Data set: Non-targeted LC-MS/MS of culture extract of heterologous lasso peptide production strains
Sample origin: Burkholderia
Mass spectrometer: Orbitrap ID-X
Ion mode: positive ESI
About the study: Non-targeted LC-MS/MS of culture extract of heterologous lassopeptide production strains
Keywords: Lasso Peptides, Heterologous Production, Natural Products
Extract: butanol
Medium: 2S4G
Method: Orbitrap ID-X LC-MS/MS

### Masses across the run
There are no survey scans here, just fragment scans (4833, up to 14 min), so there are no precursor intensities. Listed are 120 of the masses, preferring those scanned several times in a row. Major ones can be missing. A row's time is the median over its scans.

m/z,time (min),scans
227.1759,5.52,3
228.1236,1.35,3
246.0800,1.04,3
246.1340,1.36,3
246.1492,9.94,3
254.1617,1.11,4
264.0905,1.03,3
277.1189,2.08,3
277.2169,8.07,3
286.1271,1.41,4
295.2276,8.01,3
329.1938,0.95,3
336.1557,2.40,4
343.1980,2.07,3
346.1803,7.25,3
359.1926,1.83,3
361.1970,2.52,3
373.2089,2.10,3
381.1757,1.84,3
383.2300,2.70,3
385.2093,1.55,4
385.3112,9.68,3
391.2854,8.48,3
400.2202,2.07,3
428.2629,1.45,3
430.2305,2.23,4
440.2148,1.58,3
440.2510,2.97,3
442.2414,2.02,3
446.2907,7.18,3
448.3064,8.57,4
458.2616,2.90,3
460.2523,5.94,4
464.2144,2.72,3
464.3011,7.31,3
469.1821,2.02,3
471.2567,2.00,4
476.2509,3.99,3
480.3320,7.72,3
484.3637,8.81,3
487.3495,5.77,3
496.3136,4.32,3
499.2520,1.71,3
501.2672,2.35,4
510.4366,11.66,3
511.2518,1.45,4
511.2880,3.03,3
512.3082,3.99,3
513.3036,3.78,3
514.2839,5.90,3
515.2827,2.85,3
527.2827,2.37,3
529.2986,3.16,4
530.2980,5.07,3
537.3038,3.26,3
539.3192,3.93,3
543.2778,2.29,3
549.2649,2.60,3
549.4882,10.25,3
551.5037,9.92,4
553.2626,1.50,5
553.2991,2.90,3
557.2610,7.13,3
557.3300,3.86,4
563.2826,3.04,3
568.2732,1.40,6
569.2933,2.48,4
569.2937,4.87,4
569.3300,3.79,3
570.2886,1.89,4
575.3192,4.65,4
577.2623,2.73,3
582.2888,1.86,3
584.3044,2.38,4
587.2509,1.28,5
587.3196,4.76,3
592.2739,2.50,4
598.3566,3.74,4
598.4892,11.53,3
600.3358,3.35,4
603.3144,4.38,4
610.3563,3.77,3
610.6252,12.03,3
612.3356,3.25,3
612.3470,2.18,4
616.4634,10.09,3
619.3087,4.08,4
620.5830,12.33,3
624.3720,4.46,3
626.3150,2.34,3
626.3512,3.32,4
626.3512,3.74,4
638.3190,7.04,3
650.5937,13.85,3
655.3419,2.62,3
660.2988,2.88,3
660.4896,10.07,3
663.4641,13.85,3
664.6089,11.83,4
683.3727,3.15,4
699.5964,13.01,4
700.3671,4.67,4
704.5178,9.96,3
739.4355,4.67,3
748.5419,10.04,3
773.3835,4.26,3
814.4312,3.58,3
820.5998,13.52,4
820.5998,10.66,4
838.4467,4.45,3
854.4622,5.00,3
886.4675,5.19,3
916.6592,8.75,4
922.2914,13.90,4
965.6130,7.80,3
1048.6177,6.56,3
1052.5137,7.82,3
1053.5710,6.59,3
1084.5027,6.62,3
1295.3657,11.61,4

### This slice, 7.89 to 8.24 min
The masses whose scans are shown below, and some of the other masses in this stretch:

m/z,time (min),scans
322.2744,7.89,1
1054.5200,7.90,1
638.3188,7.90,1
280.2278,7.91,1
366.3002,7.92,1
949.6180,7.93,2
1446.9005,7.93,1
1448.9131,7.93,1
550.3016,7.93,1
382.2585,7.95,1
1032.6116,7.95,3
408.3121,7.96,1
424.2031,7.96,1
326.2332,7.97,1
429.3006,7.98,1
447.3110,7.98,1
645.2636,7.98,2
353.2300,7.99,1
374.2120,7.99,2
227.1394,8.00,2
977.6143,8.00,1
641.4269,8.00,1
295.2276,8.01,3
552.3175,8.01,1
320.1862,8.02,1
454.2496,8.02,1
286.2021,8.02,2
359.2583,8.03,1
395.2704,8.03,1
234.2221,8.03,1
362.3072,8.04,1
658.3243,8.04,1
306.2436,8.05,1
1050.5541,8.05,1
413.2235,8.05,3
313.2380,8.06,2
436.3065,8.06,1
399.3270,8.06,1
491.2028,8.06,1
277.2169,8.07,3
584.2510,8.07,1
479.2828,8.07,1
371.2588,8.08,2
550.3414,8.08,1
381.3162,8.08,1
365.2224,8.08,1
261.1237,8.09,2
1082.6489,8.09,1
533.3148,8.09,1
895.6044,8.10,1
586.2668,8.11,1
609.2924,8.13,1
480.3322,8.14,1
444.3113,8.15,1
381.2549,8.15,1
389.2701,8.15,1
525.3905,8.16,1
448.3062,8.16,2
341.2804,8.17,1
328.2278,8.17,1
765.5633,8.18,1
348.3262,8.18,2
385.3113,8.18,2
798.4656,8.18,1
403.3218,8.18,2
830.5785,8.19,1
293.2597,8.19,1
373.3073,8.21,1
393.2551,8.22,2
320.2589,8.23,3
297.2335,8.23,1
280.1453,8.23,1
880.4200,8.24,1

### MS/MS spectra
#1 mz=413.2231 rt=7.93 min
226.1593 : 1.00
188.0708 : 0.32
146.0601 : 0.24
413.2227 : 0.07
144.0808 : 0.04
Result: C27H29N2O2+; most likely C27H28N2O2 as [M+H]+. No structure assigned.
Candidates for C27H28N2O2 [M+H]+, with the chance of each: O=C(O)C(Cc1c[nH]c2ccccc12)NCCCC(c1ccccc1)c1ccccc1 (in silico): 16% | something else: 84%
Assigned peaks: 144.0808 C10H10N+ | 146.0601 C9H8NO+ | 188.0708 C11H10NO2+ | 226.1593 C16H20N+ | 413.2227 C27H29N2O2+ precursor

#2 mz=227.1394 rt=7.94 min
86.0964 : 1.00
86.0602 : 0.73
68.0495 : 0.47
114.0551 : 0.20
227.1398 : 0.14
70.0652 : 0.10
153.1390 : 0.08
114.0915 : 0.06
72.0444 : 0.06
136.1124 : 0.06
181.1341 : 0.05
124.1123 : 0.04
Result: Putatively cyclo(L-Leu-L-4-Hyp) (C11H18N2O3, [M+H]+): CC(C)CC1NC(=O)C2CC(O)CN2C1=O No standard was run, so an isomer is possible. Class: Organic acids and derivatives / Carboxylic acids and derivatives.
Assigned peaks: 68.0495 C4H6N+ | 70.0652 C4H8N+ | 72.0444 C3H6NO+ | 86.0602 C4H8NO+ | 86.0964 C5H12N+ | 114.0551 C5H8NO2+ | 114.0915 C6H12NO+ | 124.1123 C8H14N+ | 136.1124 C9H14N+ (loss of C2H5NO3) | 153.1390 C9H17N2+ (loss of C2H2O3) | 181.1341 C10H17N2O+ (loss of CH2O2) | 227.1398 C11H19N2O3+ precursor

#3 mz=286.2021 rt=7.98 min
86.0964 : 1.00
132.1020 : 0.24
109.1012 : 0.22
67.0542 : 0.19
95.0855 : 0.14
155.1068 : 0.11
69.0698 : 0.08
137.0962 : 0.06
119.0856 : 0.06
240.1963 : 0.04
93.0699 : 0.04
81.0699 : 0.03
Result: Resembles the [M+H]+ spectrum of 3-hydroxydecanoyl leucine (CCCCCCCC(O)CC(=O)NC(CC(C)C)C(=O)O, m/z 302.2326); the precursor differs by -CH4. Formula C15H27NO4, [M+H]+. Treat the relationship as a lead only.
Assigned peaks: 67.0542 C5H7+ | 69.0698 C5H9+ | 81.0699 C6H9+ | 86.0964 C5H12N+ | 93.0699 C7H9+ | 95.0855 C7H11+ | 109.1012 C8H13+ | 119.0856 C9H11+ | 132.1020 C6H14NO2+ | 137.0962 C9H13O+ | 240.1963 C14H26NO2+ (loss of CH2O2)

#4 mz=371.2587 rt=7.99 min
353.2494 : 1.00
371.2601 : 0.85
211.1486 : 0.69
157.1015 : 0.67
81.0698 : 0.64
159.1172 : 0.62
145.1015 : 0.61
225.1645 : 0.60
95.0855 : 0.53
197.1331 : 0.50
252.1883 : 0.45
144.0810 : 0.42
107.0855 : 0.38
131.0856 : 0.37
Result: C24H35O3+; most likely C24H38O5 as [M+H-2H2O]+. No structure assigned. Likely class: Steroids and steroid derivatives.
Candidates for C24H38O5 [M+H-2H2O]+, with the chance of each: CC(CCC(=O)O)C1CCC2C3C(=CC(O)C12C)C1(C)CCC(O)CC1CC3O: 12% | CC(CCC(=O)O)C1CCC2C3C(=O)C(O)C4CC(O)CCC4(C)C3CCC12C: 10% | CC(CCC(=O)O)C1CCC2C3C(O)C=C4CC(O)CCC4(C)C3C(O)CC12C: 3% | something else: 75%
Assigned peaks: 81.0698 C6H9+ | 95.0855 C7H11+ | 107.0855 C8H11+ | 131.0856 C10H11+ | 145.1015 C11H13+ | 157.1015 C12H13+ | 159.1172 C12H15+ | 197.1331 C15H17+ | 211.1486 C16H19+ | 225.1645 C17H21+ | 252.1883 C19H24+• | 371.2601 C24H35O3+ precursor

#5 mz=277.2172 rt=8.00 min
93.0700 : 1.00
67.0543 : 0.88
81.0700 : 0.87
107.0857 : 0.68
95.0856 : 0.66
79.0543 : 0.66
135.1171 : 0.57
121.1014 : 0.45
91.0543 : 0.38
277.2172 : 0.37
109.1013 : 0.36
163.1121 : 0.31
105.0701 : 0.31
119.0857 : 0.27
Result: Composition C18H29O2+; not identified further.
Assigned peaks: 67.0543 C5H7+ | 79.0543 C6H7+ | 81.0700 C6H9+ | 91.0543 C7H7+ | 93.0700 C7H9+ | 95.0856 C7H11+ | 105.0701 C8H9+ | 107.0857 C8H11+ | 109.1013 C8H13+ | 119.0857 C9H11+ | 121.1014 C9H13+ | 135.1171 C10H15+ | 163.1121 C11H15O+ | 277.2172 C18H29O2+ precursor

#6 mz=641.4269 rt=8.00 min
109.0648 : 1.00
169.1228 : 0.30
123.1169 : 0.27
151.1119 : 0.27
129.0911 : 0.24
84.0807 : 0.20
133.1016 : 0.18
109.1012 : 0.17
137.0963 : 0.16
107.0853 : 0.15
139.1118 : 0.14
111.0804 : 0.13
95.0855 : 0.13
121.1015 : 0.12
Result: Low-mass fragments fit 169.1228 C10H17O2+, 151.1119 C10H15O+, 139.1118 C9H15O+, 137.0963 C9H13O+, 133.1016 C10H13+, 129.0911 C7H13O2+, 123.1169 C9H15+, 121.1015 C9H13+, 111.0804 C7H11O+, 109.1012 C8H13+, 109.0648 C7H9O+, 107.0853 C8H11+, 95.0855 C7H11+, 84.0807 C5H10N+. Possible markers: 84.0807 (lysine or pipecolate immonium).

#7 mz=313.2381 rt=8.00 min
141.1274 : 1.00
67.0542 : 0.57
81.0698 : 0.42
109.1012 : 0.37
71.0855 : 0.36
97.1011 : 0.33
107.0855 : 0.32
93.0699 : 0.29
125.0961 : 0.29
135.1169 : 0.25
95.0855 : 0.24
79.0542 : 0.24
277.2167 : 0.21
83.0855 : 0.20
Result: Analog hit: FA 18:2;O | [M+H]+ | delta +15.9949 | +O. Likely C18H32O4, observed as [M+H]+. Suggests an extra oxygen (hydroxylated or oxidized form). Treat the relationship as a lead only.
Assigned peaks: 67.0542 C5H7+ | 71.0855 C5H11+ | 79.0542 C6H7+ | 81.0698 C6H9+ | 83.0855 C6H11+ | 93.0699 C7H9+ | 95.0855 C7H11+ | 97.1011 C7H13+ | 107.0855 C8H11+ | 109.1012 C8H13+ | 125.0961 C8H13O+ | 135.1169 C10H15+ | 277.2167 C18H29O2+ (loss of 2 H2O)

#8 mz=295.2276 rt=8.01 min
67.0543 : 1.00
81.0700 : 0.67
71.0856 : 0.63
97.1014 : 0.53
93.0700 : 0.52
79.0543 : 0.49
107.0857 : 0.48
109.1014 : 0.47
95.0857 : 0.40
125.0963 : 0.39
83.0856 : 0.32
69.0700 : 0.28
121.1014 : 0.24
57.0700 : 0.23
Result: Elutes with scan 7, and together they fit one molecule, C18H32O4, as [M+H]+ there and [M+H-H2O]+ here. The ion is then C18H31O3+.
Assigned peaks: 57.0700 C4H9+ | 67.0543 C5H7+ | 69.0700 C5H9+ | 71.0856 C5H11+ | 79.0543 C6H7+ | 81.0700 C6H9+ | 83.0856 C6H11+ | 93.0700 C7H9+ | 95.0857 C7H11+ | 97.1014 C7H13+ | 107.0857 C8H11+ | 109.1014 C8H13+ | 121.1014 C9H13+ | 125.0963 C8H13O+

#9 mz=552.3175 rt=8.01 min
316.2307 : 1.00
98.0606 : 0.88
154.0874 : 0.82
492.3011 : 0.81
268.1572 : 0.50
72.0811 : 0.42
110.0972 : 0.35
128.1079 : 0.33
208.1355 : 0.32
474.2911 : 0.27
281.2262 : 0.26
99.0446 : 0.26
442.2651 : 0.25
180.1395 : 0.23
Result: Composition C29H46NO9+; not identified further. A better scan would help confirm this.

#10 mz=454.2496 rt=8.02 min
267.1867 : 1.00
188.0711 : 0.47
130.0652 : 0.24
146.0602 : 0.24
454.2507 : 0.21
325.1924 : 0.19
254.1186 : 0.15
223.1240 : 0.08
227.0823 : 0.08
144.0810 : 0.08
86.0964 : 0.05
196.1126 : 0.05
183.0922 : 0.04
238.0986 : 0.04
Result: Formula candidates: C29H32N3O2+, score 0.69. Top candidate: [M+H]+ of C29H31N3O2. If C29H32N3O2+: fragment formulas: 325.1924 C20H25N2O2+, 267.1867 C18H23N2+, 254.1186 C16H16NO2+, 227.0823 C13H11N2O2+, 223.1240 C15H15N2+, 196.1126 C14H14N+, 188.0711 C11H10NO2+, 183.0922 C12H11N2+, 146.0602 C9H8NO+, 144.0810 C10H10N+, 130.0652 C9H8N+, 86.0964 C5H12N+.

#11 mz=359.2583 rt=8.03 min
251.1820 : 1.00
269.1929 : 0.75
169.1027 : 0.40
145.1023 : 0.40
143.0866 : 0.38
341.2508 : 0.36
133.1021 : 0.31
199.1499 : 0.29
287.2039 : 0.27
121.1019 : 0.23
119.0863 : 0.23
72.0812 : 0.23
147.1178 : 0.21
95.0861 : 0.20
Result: Composition C23H35O3+; not identified further.

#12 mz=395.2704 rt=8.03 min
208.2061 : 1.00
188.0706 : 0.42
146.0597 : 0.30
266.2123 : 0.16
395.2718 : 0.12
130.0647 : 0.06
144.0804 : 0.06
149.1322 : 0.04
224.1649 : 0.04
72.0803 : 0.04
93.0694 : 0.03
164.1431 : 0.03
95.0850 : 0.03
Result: Formula candidates: C25H35N2O2+, score 0.65. Top candidate: [M+H]+ of C25H34N2O2. If C25H35N2O2+: assigned ions: 266.2123 C16H28NO2+, 208.2061 C14H26N+, 188.0706 C11H10NO2+, 149.1322 C11H17+, 146.0597 C9H8NO+, 144.0804 C10H10N+, 130.0647 C9H8N+.

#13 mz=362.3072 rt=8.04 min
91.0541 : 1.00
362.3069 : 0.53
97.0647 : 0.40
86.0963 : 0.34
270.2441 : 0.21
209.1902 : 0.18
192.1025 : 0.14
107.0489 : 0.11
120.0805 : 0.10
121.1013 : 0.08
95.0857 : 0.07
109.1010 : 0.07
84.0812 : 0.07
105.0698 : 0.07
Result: Composition C23H40NO2+; not identified further. A better scan would help confirm this.
Assigned peaks: 84.0812 C5H10N+ | 86.0963 C5H12N+ | 91.0541 C7H7+ | 95.0857 C7H11+ | 97.0647 C6H9O+ | 105.0698 C8H9+ | 107.0489 C7H7O+ | 109.1010 C8H13+ | 120.0805 C8H10N+ | 121.1013 C9H13+ | 192.1025 C11H14NO2+ | 209.1902 C14H25O+ | 362.3069 C23H40NO2+ precursor

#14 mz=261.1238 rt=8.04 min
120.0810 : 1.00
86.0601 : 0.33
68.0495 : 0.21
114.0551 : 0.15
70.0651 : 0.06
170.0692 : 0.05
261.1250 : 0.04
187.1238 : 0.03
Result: C14H17N2O3+; most likely C14H16N2O3 as [M+H]+. No structure assigned. Likely class: Carboxylic acids and derivatives.
Assigned peaks: 68.0495 C4H6N+ | 70.0651 C4H8N+ | 86.0601 C4H8NO+ | 114.0551 C5H8NO2+ | 120.0810 C8H10N+ | 261.1250 C14H17N2O3+ precursor

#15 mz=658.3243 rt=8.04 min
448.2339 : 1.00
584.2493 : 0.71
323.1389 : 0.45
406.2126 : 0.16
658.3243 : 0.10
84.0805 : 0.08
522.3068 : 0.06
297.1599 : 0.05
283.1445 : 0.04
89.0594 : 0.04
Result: Best ion formula, uncertain: C36H44N5O7+.
Assigned peaks: 84.0805 C5H10N+ | 297.1599 C18H21N2O2+ | 323.1389 C19H19N2O3+ | 406.2126 C24H28N3O3+ | 522.3068 C29H40N5O4+ | 584.2493 C32H34N5O6+ (loss of C4H10O) | 658.3243 C36H44N5O7+ precursor

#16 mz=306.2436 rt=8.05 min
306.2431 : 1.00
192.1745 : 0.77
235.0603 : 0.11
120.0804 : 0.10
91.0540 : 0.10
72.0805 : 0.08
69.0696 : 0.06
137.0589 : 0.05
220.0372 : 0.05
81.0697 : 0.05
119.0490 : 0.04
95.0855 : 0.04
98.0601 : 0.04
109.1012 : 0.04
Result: Composition C19H32NO2+; not identified further.
Assigned peaks: 69.0696 C5H9+ | 72.0805 C4H10N+ | 81.0697 C6H9+ | 91.0540 C7H7+ | 95.0855 C7H11+ | 98.0601 C5H8NO+ | 109.1012 C8H13+ | 119.0490 C8H7O+ | 120.0804 C8H10N+ | 137.0589 C8H9O2+ | 192.1745 C13H22N+ | 306.2431 C19H32NO2+ precursor

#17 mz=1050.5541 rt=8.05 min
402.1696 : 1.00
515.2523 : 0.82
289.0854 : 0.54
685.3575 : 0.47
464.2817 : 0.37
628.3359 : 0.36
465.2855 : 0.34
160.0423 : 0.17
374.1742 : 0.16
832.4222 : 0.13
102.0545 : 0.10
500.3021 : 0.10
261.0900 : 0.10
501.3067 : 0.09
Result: Low-mass fragments fit 102.0545 C4H8NO2+.

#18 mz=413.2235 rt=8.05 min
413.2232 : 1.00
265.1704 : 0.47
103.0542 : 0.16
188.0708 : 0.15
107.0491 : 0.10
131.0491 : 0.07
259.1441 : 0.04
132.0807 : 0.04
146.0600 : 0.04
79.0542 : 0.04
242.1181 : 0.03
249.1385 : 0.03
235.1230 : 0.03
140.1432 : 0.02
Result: Best ion formula, uncertain: C27H29N2O2+.
Assigned peaks: 79.0542 C6H7+ | 103.0542 C8H7+ | 107.0491 C7H7O+ | 131.0491 C9H7O+ | 132.0807 C9H10N+ | 140.1432 C9H18N+ | 146.0600 C9H8NO+ | 188.0708 C11H10NO2+ | 235.1230 C16H15N2+ | 242.1181 C15H16NO2+ | 249.1385 C17H17N2+ | 259.1441 C15H19N2O2+ | 265.1704 C18H21N2+ | 413.2232 C27H29N2O2+ precursor

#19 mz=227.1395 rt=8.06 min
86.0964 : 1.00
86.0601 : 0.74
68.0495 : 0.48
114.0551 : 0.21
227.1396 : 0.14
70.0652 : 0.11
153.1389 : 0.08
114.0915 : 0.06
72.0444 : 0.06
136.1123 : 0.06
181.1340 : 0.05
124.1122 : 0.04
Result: Neutral formula C11H18N2O3 ([M+H]+); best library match cyclo(L-Leu-L-4-Hyp), SMILES CC(C)CC1NC(=O)C2CC(O)CN2C1=O. No standard was run, so an isomer is possible. Belongs to Carboxylic acids and derivatives.
Assigned peaks: 68.0495 C4H6N+ | 70.0652 C4H8N+ | 72.0444 C3H6NO+ | 86.0601 C4H8NO+ | 86.0964 C5H12N+ | 114.0551 C5H8NO2+ | 114.0915 C6H12NO+ | 124.1122 C8H14N+ | 136.1123 C9H14N+ (loss of C2H5NO3) | 153.1389 C9H17N2+ (loss of C2H2O3) | 181.1340 C10H17N2O+ (loss of CH2O2) | 227.1396 C11H19N2O3+ precursor

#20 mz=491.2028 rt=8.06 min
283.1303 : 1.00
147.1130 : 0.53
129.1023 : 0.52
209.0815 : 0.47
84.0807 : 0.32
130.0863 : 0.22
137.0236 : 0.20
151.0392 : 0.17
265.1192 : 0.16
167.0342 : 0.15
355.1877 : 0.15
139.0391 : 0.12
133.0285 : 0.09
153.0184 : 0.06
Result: Low-mass fragments fit 147.1130 C6H15N2O2+, 139.0391 C7H7O3+, 130.0863 C6H12NO2+, 129.1023 C6H13N2O+, 84.0807 C5H10N+. Possible markers: 84.0807 (lysine or pipecolate immonium).

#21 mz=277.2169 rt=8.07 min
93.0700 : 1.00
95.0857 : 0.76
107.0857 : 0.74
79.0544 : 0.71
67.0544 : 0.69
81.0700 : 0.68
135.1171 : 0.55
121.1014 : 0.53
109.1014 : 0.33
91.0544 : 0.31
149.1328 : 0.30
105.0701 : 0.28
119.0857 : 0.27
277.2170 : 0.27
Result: Appears at about the same time as scan 7, and together they fit one molecule, C18H32O4, as [M+H]+ there and [M+H-2H2O]+ here. The ion is then C18H29O2+.
Assigned peaks: 67.0544 C5H7+ | 79.0544 C6H7+ | 81.0700 C6H9+ | 91.0544 C7H7+ | 93.0700 C7H9+ | 95.0857 C7H11+ | 105.0701 C8H9+ | 107.0857 C8H11+ | 109.1014 C8H13+ | 119.0857 C9H11+ | 121.1014 C9H13+ | 135.1171 C10H15+ | 149.1328 C11H17+ | 277.2170 C18H29O2+ precursor

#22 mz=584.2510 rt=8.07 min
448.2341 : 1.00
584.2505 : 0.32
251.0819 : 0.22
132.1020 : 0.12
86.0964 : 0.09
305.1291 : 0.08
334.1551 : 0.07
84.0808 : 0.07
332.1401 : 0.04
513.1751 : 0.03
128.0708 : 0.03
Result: Low-mass fragments fit 132.1020 C6H14NO2+, 86.0964 C5H12N+, 84.0808 C5H10N+.

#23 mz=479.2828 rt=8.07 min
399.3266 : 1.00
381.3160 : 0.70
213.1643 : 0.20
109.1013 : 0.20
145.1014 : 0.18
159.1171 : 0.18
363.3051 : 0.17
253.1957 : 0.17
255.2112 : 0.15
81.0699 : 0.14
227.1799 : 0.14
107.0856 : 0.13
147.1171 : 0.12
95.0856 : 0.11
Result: C27H43O5S+; most likely C27H46O7S as [M+H-2H2O]+. No structure assigned. Likely class: Steroids and steroid derivatives.
Assigned peaks: 81.0699 C6H9+ | 95.0856 C7H11+ | 107.0856 C8H11+ | 109.1013 C8H13+ | 145.1014 C11H13+ | 147.1171 C11H15+ | 159.1171 C12H15+ | 213.1643 C16H21+ | 227.1799 C17H23+ | 253.1957 C19H25+ | 255.2112 C19H27+ | 381.3160 C27H41O+ (loss of H2O4S) | 399.3266 C27H43O2+ (loss of SO3)

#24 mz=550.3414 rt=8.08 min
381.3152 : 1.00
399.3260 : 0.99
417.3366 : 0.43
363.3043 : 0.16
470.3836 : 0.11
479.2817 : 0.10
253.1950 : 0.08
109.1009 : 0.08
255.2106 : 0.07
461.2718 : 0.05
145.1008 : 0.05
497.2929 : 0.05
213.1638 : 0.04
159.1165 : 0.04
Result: C27H52NO8S+; most likely C27H48O8S as [M+NH4]+. No structure assigned.

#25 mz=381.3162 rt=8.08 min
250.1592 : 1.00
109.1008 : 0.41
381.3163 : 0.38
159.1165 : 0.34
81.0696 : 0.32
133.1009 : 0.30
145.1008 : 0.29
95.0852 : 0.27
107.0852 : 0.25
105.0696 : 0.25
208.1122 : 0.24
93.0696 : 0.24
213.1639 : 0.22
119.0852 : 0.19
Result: Composition C27H41O+; not identified further. Likely class: Steroids and steroid derivatives.
Assigned peaks: 81.0696 C6H9+ | 93.0696 C7H9+ | 95.0852 C7H11+ | 105.0696 C8H9+ | 107.0852 C8H11+ | 109.1008 C8H13+ | 119.0852 C9H11+ | 133.1009 C10H13+ | 145.1008 C11H13+ | 159.1165 C12H15+ | 213.1639 C16H21+ | 381.3163 C27H41O+ precursor

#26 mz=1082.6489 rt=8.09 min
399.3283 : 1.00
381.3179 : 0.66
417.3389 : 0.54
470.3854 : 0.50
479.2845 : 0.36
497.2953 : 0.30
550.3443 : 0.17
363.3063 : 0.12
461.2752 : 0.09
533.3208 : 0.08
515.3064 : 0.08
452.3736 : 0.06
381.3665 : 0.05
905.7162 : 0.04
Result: Elutes with scan 24, and together they fit one molecule, C27H48O8S, as [M+NH4]+ there and [2M+NH4]+ here. [2M+NH4]+ of C27H48O8S; a weak lead is CC(CCCC(C)(O)COS(=O)(=O)O)C1CCC2C3C(O)CC4CC(O)CCC4(C)C3CC(O)C12C or something close to it. Likely class: Steroids and steroid derivatives. This ion alone may not settle the call.
Assigned peaks: 363.3063 C27H39+ | 381.3179 C24H45OS+ | 399.3283 C24H47O2S+ | 417.3389 C24H49O3S+ | 452.3736 C27H50NO4+

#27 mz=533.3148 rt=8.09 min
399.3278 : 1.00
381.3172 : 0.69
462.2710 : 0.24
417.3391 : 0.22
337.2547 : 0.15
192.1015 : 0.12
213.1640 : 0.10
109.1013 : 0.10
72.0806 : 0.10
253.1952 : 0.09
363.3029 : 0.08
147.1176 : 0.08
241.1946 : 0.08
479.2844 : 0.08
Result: Elutes with scan 26, and together they fit one molecule, C27H48O8S, as [2M+NH4]+ there and [M+H]+ here. Likely CC(CCCC(C)(O)COS(=O)(=O)O)C1CCC2C3C(O)CC4CC(O)CCC4(C)C3CC(O)C12C or a close isomer (C27H48O8S, [M+H]+). Likely class: Steroids and steroid derivatives.
Assigned peaks: 109.1013 C8H13+ | 147.1176 C11H15+ | 213.1640 C16H21+ | 241.1946 C18H25+ | 253.1952 C19H25+ | 337.2547 C21H37OS+ | 381.3172 C24H45OS+ | 399.3278 C24H47O2S+ | 417.3391 C24H49O3S+ | 479.2844 C27H43O5S+ (loss of 3 H2O)

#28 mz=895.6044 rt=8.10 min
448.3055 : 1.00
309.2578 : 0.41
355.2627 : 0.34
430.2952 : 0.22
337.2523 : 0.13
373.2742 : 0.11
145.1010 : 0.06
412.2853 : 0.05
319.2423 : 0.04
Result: Best ion formula, uncertain: C52H83N2O10+. Likely class: Steroids and steroid derivatives.
Assigned peaks: 145.1010 C11H13+ | 309.2578 C23H33+ | 337.2523 C24H33O+ | 355.2627 C24H35O2+ | 373.2742 C24H37O3+ | 412.2853 C26H38NO3+ | 430.2952 C26H40NO4+ | 448.3055 C26H42NO5+

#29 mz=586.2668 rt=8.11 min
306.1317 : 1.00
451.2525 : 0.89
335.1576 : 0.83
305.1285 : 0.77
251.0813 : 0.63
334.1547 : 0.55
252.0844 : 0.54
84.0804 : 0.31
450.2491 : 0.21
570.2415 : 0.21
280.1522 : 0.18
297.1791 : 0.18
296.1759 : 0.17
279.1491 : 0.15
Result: C32H36N5O6+; most likely C32H35N5O6 as [M+H]+. No structure assigned. A better scan would help confirm this.
Assigned peaks: 84.0804 C5H10N+ | 251.0813 C15H11N2O2+ | 252.0844 C10H12N4O4+• | 279.1491 C18H19N2O+ | 280.1522 C13H20N4O3+• | 296.1759 C18H22N3O+ | 297.1791 C13H23N5O3+• | 305.1285 C19H17N2O2+ | 306.1317 C14H18N4O4+• | 334.1547 C20H20N3O2+ | 335.1576 C15H21N5O4+• | 450.2491 C25H32N5O3+

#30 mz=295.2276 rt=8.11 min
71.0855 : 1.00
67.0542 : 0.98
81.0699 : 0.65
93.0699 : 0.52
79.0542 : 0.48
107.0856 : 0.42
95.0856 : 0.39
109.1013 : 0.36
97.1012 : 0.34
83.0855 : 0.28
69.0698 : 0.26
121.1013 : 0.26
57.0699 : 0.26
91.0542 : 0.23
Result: Elutes with scan 7, and together they fit one molecule, C18H32O4, as [M+H]+ there and [M+H-H2O]+ here. That would make the ion C18H31O3+.
Assigned peaks: 57.0699 C4H9+ | 67.0542 C5H7+ | 69.0698 C5H9+ | 71.0855 C5H11+ | 79.0542 C6H7+ | 81.0699 C6H9+ | 83.0855 C6H11+ | 91.0542 C7H7+ | 93.0699 C7H9+ | 95.0856 C7H11+ | 97.1012 C7H13+ | 107.0856 C8H11+ | 109.1013 C8H13+ | 121.1013 C9H13+

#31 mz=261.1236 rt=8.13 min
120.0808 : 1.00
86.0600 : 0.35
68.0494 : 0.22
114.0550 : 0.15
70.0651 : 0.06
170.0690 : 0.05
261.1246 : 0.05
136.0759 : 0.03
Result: C14H17N2O3+; most likely C14H16N2O3 as [M+H]+. No structure assigned. Likely class: Carboxylic acids and derivatives.
Assigned peaks: 68.0494 C4H6N+ | 70.0651 C4H8N+ | 86.0600 C4H8NO+ | 114.0550 C5H8NO2+ | 120.0808 C8H10N+ | 261.1246 C14H17N2O3+ precursor

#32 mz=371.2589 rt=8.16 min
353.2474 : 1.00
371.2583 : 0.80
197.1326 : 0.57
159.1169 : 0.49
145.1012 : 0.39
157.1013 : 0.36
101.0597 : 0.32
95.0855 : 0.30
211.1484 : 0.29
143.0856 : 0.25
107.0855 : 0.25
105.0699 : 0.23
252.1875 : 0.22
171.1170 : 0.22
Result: Composition C24H35O3+; not identified further. Likely class: Steroids and steroid derivatives. Possibly formed in the source.
Assigned peaks: 95.0855 C7H11+ | 101.0597 C5H9O2+ | 105.0699 C8H9+ | 107.0855 C8H11+ | 143.0856 C11H11+ | 145.1012 C11H13+ | 157.1013 C12H13+ | 159.1169 C12H15+ | 171.1170 C13H15+ | 197.1326 C15H17+ | 211.1484 C16H19+ | 252.1875 C19H24+• | 353.2474 C24H33O2+ (loss of H2O) | 371.2583 C24H35O3+ precursor

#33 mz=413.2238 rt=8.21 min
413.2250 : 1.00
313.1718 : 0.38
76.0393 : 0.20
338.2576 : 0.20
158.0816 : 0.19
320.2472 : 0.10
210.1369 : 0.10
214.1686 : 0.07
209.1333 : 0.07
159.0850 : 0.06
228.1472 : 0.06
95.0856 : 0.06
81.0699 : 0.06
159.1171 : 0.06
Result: Low-mass fragments fit 159.1171 C12H15+, 158.0816 C7H12NO3+, 95.0856 C7H11+, 81.0699 C6H9+, 76.0393 C2H6NO2+.

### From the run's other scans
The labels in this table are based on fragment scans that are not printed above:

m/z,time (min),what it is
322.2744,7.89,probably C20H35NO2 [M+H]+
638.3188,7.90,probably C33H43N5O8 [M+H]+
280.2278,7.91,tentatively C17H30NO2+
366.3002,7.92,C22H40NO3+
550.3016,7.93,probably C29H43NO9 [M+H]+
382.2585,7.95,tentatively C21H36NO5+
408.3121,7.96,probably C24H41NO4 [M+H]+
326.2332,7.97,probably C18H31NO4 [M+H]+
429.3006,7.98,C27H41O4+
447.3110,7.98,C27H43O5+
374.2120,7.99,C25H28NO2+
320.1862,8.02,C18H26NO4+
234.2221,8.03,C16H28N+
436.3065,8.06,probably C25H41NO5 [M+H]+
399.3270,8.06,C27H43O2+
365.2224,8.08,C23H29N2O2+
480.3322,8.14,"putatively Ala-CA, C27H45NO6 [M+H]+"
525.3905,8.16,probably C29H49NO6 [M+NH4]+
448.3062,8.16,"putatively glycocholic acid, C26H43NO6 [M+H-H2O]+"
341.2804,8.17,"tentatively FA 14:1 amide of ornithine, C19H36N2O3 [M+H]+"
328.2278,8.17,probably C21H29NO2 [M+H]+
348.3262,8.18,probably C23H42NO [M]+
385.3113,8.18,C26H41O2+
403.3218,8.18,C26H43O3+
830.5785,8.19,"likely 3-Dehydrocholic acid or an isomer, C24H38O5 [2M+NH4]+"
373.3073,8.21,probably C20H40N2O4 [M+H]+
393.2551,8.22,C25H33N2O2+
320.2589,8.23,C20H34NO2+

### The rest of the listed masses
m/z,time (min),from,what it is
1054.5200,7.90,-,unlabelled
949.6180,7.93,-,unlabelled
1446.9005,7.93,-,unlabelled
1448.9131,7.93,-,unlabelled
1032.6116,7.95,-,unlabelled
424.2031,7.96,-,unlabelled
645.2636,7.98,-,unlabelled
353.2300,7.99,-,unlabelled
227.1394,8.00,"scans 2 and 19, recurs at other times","putatively cyclo(L-Leu-L-4-Hyp) or an isomer, C11H18N2O3 [M+H]+ (perhaps background, or a peak's tail)"
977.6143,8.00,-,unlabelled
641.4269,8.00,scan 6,unlabelled
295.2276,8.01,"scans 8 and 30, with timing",probably [M+H-H2O]+ of the molecule that gives 313.2380 (C18H32O4)
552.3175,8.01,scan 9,probably C29H46NO9+
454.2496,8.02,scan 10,unlabelled
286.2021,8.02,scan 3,probably C15H27NO4 [M+H]+
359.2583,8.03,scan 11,probably C23H35O3+
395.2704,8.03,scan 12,unlabelled
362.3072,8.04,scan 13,probably C23H40NO2+
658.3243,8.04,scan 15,tentatively C36H44N5O7+
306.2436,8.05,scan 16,C19H32NO2+
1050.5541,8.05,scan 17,unlabelled
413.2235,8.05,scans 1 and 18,probably C27H28N2O2 [M+H]+
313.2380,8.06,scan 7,probably C18H32O4 [M+H]+
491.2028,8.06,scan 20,unlabelled
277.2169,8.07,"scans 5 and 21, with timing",probably [M+H-2H2O]+ of the molecule that gives 313.2380 (C18H32O4)
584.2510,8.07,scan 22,unlabelled
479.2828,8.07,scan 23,probably C27H46O7S [M+H-2H2O]+
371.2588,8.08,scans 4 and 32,probably C24H38O5 [M+H-2H2O]+
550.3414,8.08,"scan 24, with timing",probably [M+NH4]+ of the molecule that gives 533.3148 (C27H48O8S)
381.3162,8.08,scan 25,C27H41O+
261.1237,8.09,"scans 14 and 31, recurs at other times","probably C14H16N2O3 [M+H]+ (perhaps background, or a peak's tail)"
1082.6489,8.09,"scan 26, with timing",probably [2M+NH4]+ of the molecule that gives 533.3148 (C27H48O8S)
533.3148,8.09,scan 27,"likely CC(CCCC(C)(O)COS(=O)(=O)O)C1CCC2C3C(O)CC4CC(O)CCC4(C)C3CC(O)C12C or an isomer, C27H48O8S [M+H]+"
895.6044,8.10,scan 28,tentatively C52H83N2O10+
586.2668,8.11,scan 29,probably C32H35N5O6 [M+H]+
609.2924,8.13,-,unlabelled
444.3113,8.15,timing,probably [M+H-2H2O]+ of the molecule that gives 480.3322 (putatively Ala-CA)
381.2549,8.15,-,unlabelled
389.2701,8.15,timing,probably [M+H-H2O]+ of the molecule that gives 830.5785 (likely 3-Dehydrocholic acid or an isomer)
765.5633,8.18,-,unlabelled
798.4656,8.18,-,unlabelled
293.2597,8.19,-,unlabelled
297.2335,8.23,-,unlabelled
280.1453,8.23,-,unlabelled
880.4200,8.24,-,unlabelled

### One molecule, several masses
- At 8.06 min, 3 masses probably come from one molecule, C18H32O4: 313.2380 [M+H]+, 295.2276 [M+H-H2O]+ and 277.2169 [M+H-2H2O]+.
- At 8.09 min, 3 masses probably come from one molecule, likely CC(CCCC(C)(O)COS(=O)(=O)O)C1CCC2C3C(O)CC4CC(O)CCC4(C)C3CC(O)C12C or an isomer (C27H48O8S): 533.3148 [M+H]+, 550.3414 [M+NH4]+ and 1082.6489 [2M+NH4]+.
- At 8.14 min, 2 masses probably come from one molecule, putatively Ala-CA (C27H45NO6): 480.3322 [M+H]+ and 444.3113 [M+H-2H2O]+.
- At 8.19 min, 2 masses probably come from one molecule, likely 3-Dehydrocholic acid or an isomer (C24H38O5): 830.5785 [2M+NH4]+ and 389.2701 [M+H-H2O]+.